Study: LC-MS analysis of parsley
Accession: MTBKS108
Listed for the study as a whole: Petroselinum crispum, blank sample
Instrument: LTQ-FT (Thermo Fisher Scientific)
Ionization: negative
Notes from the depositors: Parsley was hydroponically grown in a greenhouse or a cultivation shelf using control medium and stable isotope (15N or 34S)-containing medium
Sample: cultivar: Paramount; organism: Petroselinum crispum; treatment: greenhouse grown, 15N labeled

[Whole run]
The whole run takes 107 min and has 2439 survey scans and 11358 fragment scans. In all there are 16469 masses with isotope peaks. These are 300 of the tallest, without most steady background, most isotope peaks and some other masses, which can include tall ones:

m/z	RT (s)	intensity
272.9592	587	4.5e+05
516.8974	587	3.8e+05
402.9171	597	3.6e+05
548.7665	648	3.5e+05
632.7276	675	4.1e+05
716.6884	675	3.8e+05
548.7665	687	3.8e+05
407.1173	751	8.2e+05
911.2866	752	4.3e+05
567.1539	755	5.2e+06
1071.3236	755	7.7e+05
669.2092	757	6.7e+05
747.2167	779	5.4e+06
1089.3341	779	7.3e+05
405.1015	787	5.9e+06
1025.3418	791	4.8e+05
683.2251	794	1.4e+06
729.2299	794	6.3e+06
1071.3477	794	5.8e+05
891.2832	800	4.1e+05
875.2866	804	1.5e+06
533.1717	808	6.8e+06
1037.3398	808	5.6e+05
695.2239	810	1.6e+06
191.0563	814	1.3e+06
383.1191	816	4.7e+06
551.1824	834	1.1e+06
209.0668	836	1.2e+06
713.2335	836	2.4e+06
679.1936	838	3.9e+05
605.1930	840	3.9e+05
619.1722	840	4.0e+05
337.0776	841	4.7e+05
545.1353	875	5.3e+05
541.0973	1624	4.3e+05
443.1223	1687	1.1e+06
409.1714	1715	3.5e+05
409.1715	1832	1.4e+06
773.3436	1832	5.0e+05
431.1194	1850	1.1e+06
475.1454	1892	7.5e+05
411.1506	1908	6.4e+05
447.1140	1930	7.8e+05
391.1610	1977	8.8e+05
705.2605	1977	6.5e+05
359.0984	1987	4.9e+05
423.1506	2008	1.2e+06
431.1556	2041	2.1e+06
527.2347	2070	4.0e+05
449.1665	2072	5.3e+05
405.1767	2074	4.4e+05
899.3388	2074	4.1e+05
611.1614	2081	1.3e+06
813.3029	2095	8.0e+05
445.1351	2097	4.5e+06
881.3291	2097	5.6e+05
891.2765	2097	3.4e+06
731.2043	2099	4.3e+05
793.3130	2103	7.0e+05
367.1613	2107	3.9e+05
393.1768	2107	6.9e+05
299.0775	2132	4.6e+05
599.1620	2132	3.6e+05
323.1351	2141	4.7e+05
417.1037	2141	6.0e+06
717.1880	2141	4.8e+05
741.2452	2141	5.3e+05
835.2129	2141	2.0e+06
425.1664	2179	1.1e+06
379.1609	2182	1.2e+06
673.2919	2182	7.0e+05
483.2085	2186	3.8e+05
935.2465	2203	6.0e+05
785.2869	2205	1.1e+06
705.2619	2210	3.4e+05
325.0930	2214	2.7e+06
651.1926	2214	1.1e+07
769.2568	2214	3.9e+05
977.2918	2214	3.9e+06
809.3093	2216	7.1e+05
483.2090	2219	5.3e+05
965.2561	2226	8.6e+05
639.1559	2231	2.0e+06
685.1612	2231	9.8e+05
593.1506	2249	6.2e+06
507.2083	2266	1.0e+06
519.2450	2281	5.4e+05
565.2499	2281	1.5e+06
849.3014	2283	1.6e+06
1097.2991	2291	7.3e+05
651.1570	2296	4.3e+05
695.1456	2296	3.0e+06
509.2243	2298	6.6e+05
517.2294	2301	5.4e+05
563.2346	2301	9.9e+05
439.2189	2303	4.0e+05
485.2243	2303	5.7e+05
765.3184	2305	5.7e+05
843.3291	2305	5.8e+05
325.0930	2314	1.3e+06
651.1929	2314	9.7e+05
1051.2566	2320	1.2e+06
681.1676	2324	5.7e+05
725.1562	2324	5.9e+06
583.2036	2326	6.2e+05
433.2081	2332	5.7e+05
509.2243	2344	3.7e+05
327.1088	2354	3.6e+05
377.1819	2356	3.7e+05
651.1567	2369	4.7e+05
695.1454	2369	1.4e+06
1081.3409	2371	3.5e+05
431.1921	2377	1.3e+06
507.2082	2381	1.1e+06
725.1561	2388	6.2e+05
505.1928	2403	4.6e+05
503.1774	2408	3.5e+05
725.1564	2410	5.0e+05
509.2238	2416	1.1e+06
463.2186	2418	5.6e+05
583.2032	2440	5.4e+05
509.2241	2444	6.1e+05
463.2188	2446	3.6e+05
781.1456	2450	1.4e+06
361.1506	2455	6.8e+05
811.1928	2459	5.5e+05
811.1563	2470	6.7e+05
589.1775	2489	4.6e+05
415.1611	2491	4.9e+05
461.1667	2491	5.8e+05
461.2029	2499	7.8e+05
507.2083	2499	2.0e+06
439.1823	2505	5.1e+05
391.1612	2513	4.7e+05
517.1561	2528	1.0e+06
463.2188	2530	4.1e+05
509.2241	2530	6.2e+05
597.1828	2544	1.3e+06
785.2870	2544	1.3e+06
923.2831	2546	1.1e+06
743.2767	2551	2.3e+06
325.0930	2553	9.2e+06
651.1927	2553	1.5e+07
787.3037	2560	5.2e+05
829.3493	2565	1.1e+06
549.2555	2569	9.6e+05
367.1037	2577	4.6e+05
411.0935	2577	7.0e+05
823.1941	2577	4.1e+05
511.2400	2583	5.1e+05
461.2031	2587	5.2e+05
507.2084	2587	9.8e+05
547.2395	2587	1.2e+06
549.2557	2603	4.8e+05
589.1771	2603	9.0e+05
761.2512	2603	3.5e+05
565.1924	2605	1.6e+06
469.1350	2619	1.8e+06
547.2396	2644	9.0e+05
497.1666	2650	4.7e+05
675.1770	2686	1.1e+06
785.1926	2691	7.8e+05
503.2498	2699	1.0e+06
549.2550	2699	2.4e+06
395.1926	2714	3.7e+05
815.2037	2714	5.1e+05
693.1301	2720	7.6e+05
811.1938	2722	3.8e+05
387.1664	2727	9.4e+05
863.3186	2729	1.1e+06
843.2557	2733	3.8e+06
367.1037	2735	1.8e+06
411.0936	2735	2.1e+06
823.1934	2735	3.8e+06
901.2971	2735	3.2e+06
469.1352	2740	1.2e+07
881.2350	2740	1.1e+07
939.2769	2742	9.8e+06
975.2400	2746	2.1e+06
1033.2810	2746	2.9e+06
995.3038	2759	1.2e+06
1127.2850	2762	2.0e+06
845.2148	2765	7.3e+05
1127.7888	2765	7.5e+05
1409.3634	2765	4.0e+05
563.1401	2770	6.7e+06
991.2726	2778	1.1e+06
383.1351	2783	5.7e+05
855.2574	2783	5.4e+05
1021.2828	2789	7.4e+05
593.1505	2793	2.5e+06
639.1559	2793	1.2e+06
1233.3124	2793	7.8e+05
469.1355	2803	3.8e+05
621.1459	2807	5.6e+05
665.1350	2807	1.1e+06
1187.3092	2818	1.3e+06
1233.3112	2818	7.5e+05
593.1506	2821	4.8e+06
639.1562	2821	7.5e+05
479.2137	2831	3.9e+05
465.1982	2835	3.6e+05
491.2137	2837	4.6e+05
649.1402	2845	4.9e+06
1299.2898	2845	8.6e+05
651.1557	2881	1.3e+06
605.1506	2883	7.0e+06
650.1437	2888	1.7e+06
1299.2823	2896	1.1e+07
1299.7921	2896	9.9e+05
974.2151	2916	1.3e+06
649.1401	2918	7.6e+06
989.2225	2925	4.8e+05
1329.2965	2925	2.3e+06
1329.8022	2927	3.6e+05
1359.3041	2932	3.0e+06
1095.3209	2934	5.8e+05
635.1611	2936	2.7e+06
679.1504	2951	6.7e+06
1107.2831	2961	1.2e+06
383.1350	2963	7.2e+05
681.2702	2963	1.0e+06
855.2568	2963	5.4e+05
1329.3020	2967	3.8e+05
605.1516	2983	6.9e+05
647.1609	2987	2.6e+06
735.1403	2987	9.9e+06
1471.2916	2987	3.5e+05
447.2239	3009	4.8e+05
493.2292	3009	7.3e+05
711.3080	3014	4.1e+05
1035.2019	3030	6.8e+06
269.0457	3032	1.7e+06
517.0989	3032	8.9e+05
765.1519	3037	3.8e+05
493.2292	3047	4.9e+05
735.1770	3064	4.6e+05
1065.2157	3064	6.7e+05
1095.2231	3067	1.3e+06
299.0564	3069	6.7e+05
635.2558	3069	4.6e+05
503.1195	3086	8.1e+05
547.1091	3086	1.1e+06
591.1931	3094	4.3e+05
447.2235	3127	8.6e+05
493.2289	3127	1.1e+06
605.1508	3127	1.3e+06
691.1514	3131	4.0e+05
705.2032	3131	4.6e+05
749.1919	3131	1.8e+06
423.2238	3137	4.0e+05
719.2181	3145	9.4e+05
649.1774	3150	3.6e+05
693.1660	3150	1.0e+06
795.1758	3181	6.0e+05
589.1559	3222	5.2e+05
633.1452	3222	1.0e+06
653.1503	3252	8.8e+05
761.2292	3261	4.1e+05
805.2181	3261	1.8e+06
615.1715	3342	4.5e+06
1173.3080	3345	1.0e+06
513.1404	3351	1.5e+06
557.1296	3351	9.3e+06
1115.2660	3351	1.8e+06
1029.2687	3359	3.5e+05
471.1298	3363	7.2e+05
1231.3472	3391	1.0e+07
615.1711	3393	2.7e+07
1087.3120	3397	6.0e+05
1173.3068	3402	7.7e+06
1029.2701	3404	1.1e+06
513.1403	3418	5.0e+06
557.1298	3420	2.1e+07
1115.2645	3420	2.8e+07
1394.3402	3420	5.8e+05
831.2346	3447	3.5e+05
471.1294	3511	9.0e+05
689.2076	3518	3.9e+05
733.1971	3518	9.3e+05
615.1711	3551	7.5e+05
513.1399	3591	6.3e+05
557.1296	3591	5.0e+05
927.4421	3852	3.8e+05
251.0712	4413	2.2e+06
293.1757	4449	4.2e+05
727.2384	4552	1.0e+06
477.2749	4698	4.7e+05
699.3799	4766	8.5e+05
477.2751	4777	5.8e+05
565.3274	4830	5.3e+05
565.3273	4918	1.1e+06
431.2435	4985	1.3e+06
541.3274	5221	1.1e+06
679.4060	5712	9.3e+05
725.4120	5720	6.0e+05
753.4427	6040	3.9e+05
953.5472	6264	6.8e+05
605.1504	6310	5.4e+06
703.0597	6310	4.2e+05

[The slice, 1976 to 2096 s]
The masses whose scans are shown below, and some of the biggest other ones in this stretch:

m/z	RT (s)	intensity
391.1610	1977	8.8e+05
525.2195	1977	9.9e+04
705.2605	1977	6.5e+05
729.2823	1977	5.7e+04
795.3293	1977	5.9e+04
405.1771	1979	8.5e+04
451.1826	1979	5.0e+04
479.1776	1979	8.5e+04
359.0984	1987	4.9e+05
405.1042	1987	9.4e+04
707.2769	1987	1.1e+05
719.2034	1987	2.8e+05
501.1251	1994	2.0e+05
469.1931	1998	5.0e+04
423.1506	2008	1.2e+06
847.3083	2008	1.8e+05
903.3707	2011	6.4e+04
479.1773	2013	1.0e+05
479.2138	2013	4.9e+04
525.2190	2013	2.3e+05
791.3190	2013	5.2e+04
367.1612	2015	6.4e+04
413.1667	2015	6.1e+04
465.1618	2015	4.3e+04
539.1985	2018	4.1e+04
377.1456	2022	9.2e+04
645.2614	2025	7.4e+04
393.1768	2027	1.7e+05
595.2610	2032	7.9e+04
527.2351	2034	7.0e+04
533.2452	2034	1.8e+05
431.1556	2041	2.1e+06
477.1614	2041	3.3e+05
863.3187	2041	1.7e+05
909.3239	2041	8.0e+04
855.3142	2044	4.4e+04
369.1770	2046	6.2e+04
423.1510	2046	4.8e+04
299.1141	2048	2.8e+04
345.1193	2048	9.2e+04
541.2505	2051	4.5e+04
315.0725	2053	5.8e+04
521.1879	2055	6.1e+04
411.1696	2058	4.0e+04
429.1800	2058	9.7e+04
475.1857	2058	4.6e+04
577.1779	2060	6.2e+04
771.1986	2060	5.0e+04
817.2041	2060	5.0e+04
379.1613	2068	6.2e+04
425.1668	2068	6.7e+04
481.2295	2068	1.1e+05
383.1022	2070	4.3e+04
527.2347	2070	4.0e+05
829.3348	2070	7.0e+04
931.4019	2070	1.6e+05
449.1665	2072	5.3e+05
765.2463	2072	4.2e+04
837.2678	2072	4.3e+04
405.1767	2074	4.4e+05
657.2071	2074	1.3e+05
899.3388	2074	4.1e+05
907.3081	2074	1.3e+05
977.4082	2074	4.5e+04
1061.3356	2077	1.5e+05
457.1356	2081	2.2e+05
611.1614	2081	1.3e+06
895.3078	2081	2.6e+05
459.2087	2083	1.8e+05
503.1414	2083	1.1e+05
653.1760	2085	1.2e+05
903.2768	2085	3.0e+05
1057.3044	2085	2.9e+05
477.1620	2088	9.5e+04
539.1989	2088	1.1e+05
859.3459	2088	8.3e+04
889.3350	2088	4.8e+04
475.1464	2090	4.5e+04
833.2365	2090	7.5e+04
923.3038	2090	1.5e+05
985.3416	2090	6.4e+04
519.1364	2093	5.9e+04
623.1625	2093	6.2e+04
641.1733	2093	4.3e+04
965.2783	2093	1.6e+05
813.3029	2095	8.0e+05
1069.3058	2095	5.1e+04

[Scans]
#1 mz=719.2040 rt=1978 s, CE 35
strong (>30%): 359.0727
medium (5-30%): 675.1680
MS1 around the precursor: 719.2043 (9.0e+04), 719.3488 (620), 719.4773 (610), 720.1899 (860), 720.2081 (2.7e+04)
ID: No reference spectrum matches. Candidate ion formulas, none certain: C43H31N2O9-, score 0.21.

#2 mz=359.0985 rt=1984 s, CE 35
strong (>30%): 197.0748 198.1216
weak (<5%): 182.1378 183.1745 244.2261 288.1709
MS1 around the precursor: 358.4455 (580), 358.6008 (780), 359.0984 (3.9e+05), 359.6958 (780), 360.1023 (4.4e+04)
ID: Composition C15H19O10-; not identified further. A better scan would help confirm this. Some main peaks are unassigned, so the spectrum may be mixed.

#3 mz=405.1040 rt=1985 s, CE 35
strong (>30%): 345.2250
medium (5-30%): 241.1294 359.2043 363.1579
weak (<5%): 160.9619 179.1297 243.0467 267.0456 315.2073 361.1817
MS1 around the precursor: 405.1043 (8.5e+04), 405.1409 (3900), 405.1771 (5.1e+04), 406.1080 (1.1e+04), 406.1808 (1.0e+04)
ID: Elutes with scan 2, and the two masses fit one molecule, C15H20O10, as [M-H]- there and [M+HCOO]- here. The ion is then C16H21O12-.

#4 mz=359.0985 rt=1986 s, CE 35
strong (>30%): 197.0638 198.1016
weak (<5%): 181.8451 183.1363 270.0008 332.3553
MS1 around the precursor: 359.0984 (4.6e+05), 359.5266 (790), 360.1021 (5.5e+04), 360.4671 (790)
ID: Composition C15H19O10-; not identified further. A better scan would help confirm this. Some main peaks are unassigned, so the spectrum may be mixed.

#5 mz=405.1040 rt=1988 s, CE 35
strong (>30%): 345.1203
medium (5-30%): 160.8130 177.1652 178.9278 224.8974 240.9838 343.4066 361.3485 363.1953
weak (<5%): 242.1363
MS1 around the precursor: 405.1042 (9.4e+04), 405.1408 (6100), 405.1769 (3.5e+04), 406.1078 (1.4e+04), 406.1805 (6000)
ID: Comes out with scan 2, and the two masses fit one molecule, C15H20O10, as [M-H]- there and [M+HCOO]- here. That would make the ion C16H21O12-.

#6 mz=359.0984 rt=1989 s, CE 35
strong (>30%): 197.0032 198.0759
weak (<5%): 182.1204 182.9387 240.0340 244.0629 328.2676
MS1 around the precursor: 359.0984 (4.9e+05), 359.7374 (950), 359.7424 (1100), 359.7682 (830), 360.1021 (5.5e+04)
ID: Composition C15H19O10-; not identified further. A better scan would help confirm this.

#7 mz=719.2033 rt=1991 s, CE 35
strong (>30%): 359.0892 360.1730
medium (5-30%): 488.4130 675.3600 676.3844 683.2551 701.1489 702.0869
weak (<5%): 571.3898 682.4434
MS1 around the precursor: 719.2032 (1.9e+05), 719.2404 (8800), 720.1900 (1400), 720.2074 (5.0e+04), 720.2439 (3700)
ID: Comes out with scan 2, and together they fit one molecule, C15H20O10, as [M-H]- there and [2M-H]- here. The ion is then C30H39O20-.

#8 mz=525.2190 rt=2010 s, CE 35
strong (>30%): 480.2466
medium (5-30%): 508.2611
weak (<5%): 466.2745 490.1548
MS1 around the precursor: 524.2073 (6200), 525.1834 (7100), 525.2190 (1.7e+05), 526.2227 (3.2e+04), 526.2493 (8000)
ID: Tentative composition C22H37O14-. A better scan would help confirm this. Some main peaks are unassigned, so the spectrum may be mixed.

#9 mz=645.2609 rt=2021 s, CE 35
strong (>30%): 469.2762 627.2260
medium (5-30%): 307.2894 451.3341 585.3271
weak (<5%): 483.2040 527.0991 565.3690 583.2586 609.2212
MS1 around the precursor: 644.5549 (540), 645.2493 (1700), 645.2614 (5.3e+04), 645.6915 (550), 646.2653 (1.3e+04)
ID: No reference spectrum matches. Candidate ion formulas, none certain: C39H37N2O7-, score 0.17.

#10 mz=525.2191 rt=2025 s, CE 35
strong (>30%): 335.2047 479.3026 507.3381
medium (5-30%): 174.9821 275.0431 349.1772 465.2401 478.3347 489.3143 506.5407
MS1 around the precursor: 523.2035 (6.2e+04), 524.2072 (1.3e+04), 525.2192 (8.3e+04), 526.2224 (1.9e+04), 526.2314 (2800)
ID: Tentative composition C22H37O14-. A better scan would help confirm this. Some main peaks are unassigned, so the spectrum may be mixed.

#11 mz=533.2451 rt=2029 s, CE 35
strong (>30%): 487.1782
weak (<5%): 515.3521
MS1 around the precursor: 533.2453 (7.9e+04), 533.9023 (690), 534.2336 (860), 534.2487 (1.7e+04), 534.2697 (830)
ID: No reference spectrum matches. Candidate ion formulas, none certain: C29H36F3N2O2S-, score 0.38.

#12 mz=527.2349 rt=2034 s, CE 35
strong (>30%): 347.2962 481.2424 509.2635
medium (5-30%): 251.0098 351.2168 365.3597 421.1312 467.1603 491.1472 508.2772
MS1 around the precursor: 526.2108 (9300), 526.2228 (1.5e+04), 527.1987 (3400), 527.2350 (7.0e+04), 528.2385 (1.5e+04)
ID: Tentative composition C22H39O14-. A better scan would help confirm this. Some main peaks are unassigned, so the spectrum may be mixed.

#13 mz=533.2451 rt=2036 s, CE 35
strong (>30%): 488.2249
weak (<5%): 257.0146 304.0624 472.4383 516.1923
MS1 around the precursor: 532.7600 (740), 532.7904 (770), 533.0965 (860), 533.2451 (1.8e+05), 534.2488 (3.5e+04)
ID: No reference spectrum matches. Candidate ion formulas, none certain: C29H36F3N2O2S-, score 0.46. Mass differences fit CH3NO to 488.2249.

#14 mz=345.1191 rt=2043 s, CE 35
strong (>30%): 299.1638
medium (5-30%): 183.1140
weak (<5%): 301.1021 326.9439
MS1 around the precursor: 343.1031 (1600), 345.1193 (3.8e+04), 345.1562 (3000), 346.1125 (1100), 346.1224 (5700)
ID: Tentative composition C15H21O9-. A better scan would help confirm this. Some main peaks are unassigned, so the spectrum may be mixed.

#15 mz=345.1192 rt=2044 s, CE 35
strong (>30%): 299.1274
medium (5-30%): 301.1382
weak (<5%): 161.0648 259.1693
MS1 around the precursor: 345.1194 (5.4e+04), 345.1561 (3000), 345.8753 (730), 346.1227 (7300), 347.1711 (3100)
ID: Tentative composition C15H21O9-. A better scan would help confirm this. Some main peaks are unassigned, so the spectrum may be mixed.

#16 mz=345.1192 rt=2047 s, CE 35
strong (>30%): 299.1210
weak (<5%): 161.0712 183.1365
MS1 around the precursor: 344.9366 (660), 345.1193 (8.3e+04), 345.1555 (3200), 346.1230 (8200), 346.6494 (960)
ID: Tentative composition C15H21O9-. A better scan would help confirm this. Some main peaks are unassigned, so the spectrum may be mixed.

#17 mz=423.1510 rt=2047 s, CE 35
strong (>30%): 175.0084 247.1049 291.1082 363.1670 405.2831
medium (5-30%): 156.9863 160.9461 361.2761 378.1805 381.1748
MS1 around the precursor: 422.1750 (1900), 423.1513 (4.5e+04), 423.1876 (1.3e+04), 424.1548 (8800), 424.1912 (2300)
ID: Tentative composition C17H27O12-. A better scan would help confirm this. Some main peaks are unassigned, so the spectrum may be mixed.

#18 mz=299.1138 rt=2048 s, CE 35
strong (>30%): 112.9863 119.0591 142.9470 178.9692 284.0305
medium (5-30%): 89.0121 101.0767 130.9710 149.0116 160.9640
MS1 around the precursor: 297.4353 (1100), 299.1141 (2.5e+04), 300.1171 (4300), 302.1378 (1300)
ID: Tentative composition C14H19O7-. This ion alone may not settle the call. Some main peaks are unassigned, so the spectrum may be mixed.

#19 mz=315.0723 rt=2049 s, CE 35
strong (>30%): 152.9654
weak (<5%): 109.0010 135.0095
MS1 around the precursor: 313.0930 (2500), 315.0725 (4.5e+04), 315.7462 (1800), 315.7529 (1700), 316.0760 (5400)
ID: Tentative composition C15H12FN4OS-. A better scan would help confirm this. Some main peaks are unassigned, so the spectrum may be mixed.

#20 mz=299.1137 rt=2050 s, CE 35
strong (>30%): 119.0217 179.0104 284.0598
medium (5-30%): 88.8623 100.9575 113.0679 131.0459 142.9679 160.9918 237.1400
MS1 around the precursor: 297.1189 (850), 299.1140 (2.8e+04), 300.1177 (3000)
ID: Tentative composition C14H19O7-. A better scan would help confirm this. Some main peaks are unassigned, so the spectrum may be mixed.

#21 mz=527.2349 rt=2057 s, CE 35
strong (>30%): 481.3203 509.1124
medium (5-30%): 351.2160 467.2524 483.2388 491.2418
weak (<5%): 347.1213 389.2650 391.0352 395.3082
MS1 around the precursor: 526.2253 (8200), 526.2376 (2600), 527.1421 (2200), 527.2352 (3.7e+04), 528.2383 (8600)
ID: Tentative composition C22H39O14-. Some main peaks are unassigned, so the spectrum may be mixed.

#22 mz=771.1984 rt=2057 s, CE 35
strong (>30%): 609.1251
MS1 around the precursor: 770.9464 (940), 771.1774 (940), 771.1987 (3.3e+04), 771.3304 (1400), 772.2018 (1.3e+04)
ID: Tentative composition C33H39O21-. This ion alone may not settle the call. Confidence 0.61.
Annotated peaks: 609.1251 C30H25O14-

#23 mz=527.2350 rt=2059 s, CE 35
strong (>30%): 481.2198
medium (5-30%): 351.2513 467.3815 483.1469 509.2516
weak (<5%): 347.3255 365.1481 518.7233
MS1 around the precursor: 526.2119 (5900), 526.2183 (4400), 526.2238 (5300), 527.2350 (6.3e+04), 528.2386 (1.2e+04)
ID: Composition C22H39O14-; not identified further. A better scan would help confirm this. Some main peaks are unassigned, so the spectrum may be mixed.

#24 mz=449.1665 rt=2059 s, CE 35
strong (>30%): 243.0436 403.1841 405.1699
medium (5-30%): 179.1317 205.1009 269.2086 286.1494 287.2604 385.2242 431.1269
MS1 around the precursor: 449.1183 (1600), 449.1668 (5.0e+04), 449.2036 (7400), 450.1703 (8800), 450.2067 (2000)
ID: Tentative composition C19H29O12-. A better scan would help confirm this. Some main peaks are unassigned, so the spectrum may be mixed.

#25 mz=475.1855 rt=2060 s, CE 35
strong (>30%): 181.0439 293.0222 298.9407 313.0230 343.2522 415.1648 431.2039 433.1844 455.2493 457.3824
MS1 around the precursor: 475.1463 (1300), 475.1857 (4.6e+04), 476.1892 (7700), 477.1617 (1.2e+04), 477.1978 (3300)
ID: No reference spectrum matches. No formula scored well. Mass differences fit C2H4O2 to 415.1648.

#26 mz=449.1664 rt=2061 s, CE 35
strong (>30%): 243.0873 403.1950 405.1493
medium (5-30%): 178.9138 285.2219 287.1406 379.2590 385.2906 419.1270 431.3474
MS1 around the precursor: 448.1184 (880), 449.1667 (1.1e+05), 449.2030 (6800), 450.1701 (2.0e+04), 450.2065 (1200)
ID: Tentative composition C19H29O12-. A better scan would help confirm this. Some main peaks are unassigned, so the spectrum may be mixed.

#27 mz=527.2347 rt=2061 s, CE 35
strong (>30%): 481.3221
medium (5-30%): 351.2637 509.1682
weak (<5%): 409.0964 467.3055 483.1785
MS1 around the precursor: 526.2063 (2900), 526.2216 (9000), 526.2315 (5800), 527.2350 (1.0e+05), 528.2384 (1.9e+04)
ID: Composition C22H39O14-; not identified further. A better scan would help confirm this. Some main peaks are unassigned, so the spectrum may be mixed.

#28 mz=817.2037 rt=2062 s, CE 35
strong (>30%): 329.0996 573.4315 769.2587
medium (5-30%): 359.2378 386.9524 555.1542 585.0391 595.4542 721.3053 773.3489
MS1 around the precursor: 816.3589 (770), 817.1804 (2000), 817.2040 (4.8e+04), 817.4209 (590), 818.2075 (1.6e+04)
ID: Tentative composition C34H41O23-. A better scan would help confirm this. Some main peaks are unassigned, so the spectrum may be mixed.

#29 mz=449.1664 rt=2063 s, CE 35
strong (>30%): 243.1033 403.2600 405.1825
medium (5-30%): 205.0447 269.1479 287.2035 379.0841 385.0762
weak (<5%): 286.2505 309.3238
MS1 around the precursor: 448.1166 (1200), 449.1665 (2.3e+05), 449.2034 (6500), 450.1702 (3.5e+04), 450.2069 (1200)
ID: Tentative composition C19H29O12-. A better scan would help confirm this.

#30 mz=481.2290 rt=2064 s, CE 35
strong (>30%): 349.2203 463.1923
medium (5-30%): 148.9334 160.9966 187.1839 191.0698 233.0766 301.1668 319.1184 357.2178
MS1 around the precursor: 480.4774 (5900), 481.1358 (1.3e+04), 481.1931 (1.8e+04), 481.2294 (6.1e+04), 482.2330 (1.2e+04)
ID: Tentative composition C21H37O12-. This ion alone may not settle the call.

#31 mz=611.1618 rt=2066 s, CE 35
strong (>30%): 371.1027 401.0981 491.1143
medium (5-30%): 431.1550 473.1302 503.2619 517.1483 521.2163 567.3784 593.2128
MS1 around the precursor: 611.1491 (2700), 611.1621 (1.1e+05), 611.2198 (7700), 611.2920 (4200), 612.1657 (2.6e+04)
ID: Tentative composition C27H31O16-. A better scan would help confirm this. Some main peaks are unassigned, so the spectrum may be mixed.

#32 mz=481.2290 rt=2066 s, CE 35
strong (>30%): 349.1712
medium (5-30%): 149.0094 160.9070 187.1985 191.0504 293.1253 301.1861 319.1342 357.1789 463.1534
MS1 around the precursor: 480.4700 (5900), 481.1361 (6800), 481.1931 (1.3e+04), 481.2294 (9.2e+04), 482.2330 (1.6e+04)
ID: Tentative composition C21H37O12-. This ion alone may not settle the call.

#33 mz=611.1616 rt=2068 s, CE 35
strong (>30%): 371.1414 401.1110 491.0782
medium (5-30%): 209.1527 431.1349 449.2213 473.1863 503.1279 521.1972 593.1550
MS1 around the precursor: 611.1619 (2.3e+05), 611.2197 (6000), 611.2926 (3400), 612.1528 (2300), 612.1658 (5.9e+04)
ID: Tentative composition C27H31O16-. A better scan would help confirm this.

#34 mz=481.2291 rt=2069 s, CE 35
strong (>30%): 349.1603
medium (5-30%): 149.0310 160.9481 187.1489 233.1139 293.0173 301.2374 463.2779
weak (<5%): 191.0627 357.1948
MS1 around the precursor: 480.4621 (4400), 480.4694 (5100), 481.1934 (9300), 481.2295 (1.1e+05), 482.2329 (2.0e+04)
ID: Tentative composition C21H37O12-. A better scan would help confirm this. Some main peaks are unassigned, so the spectrum may be mixed.

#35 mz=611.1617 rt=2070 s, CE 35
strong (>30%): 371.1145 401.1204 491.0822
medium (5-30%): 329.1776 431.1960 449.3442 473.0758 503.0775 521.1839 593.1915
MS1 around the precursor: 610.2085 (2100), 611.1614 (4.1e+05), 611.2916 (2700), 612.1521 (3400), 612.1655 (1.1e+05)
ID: Tentative composition C27H31O16-. A better scan would help confirm this. Confidence 0.71.
Annotated peaks: 491.0822 C22H19O13- | 371.1145 C20H19O7-
Structure candidates for C27H32O16 [M-H]-, most likely first: Hydroxysafflor Yellow A, O=C1C(=C(O)C=Cc2ccc(O)cc2)C(O)=C(C2OC(CO)C(O)C(O)C2O)C(=O)C1(O)C1OC(CO)C(O)C(O)C1O, p=0.27 | other, p=0.73

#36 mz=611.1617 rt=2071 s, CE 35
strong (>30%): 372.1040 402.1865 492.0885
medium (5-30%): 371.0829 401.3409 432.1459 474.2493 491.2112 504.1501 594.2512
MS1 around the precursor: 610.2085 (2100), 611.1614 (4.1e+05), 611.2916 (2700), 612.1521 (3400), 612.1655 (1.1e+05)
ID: Tentative composition C27H31O16-. A better scan would help confirm this.

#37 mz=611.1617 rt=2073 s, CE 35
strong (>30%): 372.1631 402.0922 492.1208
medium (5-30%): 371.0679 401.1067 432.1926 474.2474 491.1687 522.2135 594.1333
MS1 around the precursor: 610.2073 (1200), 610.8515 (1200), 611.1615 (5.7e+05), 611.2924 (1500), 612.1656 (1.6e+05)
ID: Tentative composition C27H31O16-. A better scan would help confirm this. Some main peaks are unassigned, so the spectrum may be mixed.

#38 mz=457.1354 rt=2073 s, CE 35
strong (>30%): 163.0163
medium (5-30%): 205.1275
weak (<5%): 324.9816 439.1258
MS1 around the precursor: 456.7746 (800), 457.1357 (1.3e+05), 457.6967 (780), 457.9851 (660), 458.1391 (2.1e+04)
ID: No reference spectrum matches. Candidate ion formulas, none certain: C24H26ClN2O3S-, score 0.18.

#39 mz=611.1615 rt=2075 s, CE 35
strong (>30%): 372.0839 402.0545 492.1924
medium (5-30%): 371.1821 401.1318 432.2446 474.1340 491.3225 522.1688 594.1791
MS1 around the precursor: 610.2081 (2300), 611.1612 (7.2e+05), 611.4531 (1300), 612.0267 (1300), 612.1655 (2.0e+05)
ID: Tentative composition C27H31O16-. A better scan would help confirm this. Some main peaks are unassigned, so the spectrum may be mixed.

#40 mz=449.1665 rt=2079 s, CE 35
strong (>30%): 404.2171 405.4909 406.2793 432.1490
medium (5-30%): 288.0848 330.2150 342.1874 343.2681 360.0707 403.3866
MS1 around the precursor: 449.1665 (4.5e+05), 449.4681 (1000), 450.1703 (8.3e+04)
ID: Tentative composition C19H29O12-. A better scan would help confirm this. Some main peaks are unassigned, so the spectrum may be mixed.

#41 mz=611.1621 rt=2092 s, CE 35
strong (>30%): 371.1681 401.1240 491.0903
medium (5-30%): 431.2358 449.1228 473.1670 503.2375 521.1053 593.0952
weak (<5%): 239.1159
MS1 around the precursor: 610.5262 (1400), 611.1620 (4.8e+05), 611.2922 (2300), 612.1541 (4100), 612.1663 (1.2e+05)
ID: Composition C27H31O16-; not identified further. A better scan would help confirm this. Some main peaks are unassigned, so the spectrum may be mixed.

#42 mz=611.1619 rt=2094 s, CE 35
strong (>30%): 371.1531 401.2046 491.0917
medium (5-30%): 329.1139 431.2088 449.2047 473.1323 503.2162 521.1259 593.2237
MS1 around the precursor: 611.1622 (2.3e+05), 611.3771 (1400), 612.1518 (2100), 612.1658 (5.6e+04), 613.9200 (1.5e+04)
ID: Composition C27H31O16-; not identified further. A better scan would help confirm this. Some main peaks are unassigned, so the spectrum may be mixed.

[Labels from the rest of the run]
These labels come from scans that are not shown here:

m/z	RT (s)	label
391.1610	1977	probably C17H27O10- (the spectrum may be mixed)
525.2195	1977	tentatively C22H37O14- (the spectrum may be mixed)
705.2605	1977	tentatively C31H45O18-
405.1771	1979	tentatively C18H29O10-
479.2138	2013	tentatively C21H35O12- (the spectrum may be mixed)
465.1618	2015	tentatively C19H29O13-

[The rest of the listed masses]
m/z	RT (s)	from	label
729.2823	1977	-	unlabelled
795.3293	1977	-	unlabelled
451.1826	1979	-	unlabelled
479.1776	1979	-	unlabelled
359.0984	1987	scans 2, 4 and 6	probably C15H19O10- (the spectrum may be mixed), which with 405.1042 and 719.2034 fits [M-H]- of C15H20O10
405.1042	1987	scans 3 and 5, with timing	probably [M+HCOO]- of the molecule that gives 359.0984 (C15H20O10)
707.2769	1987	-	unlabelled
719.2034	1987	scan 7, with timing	probably [2M-H]- of the molecule that gives 359.0984 (C15H20O10)
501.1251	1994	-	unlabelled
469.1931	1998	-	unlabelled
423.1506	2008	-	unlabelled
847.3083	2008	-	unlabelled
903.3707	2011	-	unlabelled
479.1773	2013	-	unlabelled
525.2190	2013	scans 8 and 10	tentatively C22H37O14- (the spectrum may be mixed)
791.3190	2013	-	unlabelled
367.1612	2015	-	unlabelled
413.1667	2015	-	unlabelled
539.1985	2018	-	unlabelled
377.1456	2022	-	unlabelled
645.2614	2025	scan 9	unlabelled
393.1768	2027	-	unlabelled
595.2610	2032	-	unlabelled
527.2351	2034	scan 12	tentatively C22H39O14- (the spectrum may be mixed)
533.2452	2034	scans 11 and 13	unlabelled
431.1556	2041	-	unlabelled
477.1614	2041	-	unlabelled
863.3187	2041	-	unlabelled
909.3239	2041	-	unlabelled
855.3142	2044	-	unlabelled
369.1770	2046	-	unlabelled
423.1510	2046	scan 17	tentatively C17H27O12- (the spectrum may be mixed)
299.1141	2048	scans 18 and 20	tentatively C14H19O7- (the spectrum may be mixed)
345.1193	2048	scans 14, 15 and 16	tentatively C15H21O9- (the spectrum may be mixed)
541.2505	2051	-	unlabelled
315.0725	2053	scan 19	tentatively C15H12FN4OS- (the spectrum may be mixed)
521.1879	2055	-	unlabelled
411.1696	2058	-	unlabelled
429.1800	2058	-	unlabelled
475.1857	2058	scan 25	unlabelled
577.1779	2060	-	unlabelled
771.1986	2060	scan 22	tentatively C33H39O21-
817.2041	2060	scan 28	tentatively C34H41O23- (the spectrum may be mixed)
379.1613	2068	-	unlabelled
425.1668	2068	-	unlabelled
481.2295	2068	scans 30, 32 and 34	tentatively C21H37O12-
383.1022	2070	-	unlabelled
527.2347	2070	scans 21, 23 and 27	tentatively C22H39O14- (the spectrum may be mixed)
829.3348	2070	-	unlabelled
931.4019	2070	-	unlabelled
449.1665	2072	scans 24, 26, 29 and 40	tentatively C19H29O12- (the spectrum may be mixed)
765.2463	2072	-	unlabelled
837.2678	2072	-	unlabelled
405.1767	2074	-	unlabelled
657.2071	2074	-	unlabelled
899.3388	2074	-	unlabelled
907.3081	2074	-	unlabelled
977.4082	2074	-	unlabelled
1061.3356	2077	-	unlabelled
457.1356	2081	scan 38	unlabelled
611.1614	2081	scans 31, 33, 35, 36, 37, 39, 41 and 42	tentatively C27H31O16- (the spectrum may be mixed)
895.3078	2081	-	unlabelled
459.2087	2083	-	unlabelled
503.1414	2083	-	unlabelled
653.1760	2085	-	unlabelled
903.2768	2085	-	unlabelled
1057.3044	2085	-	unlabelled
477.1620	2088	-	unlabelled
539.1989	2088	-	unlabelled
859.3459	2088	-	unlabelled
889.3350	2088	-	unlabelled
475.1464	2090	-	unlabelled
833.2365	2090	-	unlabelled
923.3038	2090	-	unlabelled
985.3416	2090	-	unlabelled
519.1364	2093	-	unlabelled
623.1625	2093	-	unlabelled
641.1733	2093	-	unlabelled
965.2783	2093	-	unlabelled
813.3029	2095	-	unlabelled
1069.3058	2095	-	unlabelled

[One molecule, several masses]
- At 1987 s, 3 masses probably come from one molecule, C15H20O10: 359.0984 [M-H]-, 405.1042 [M+HCOO]- and 719.2034 [2M-H]-.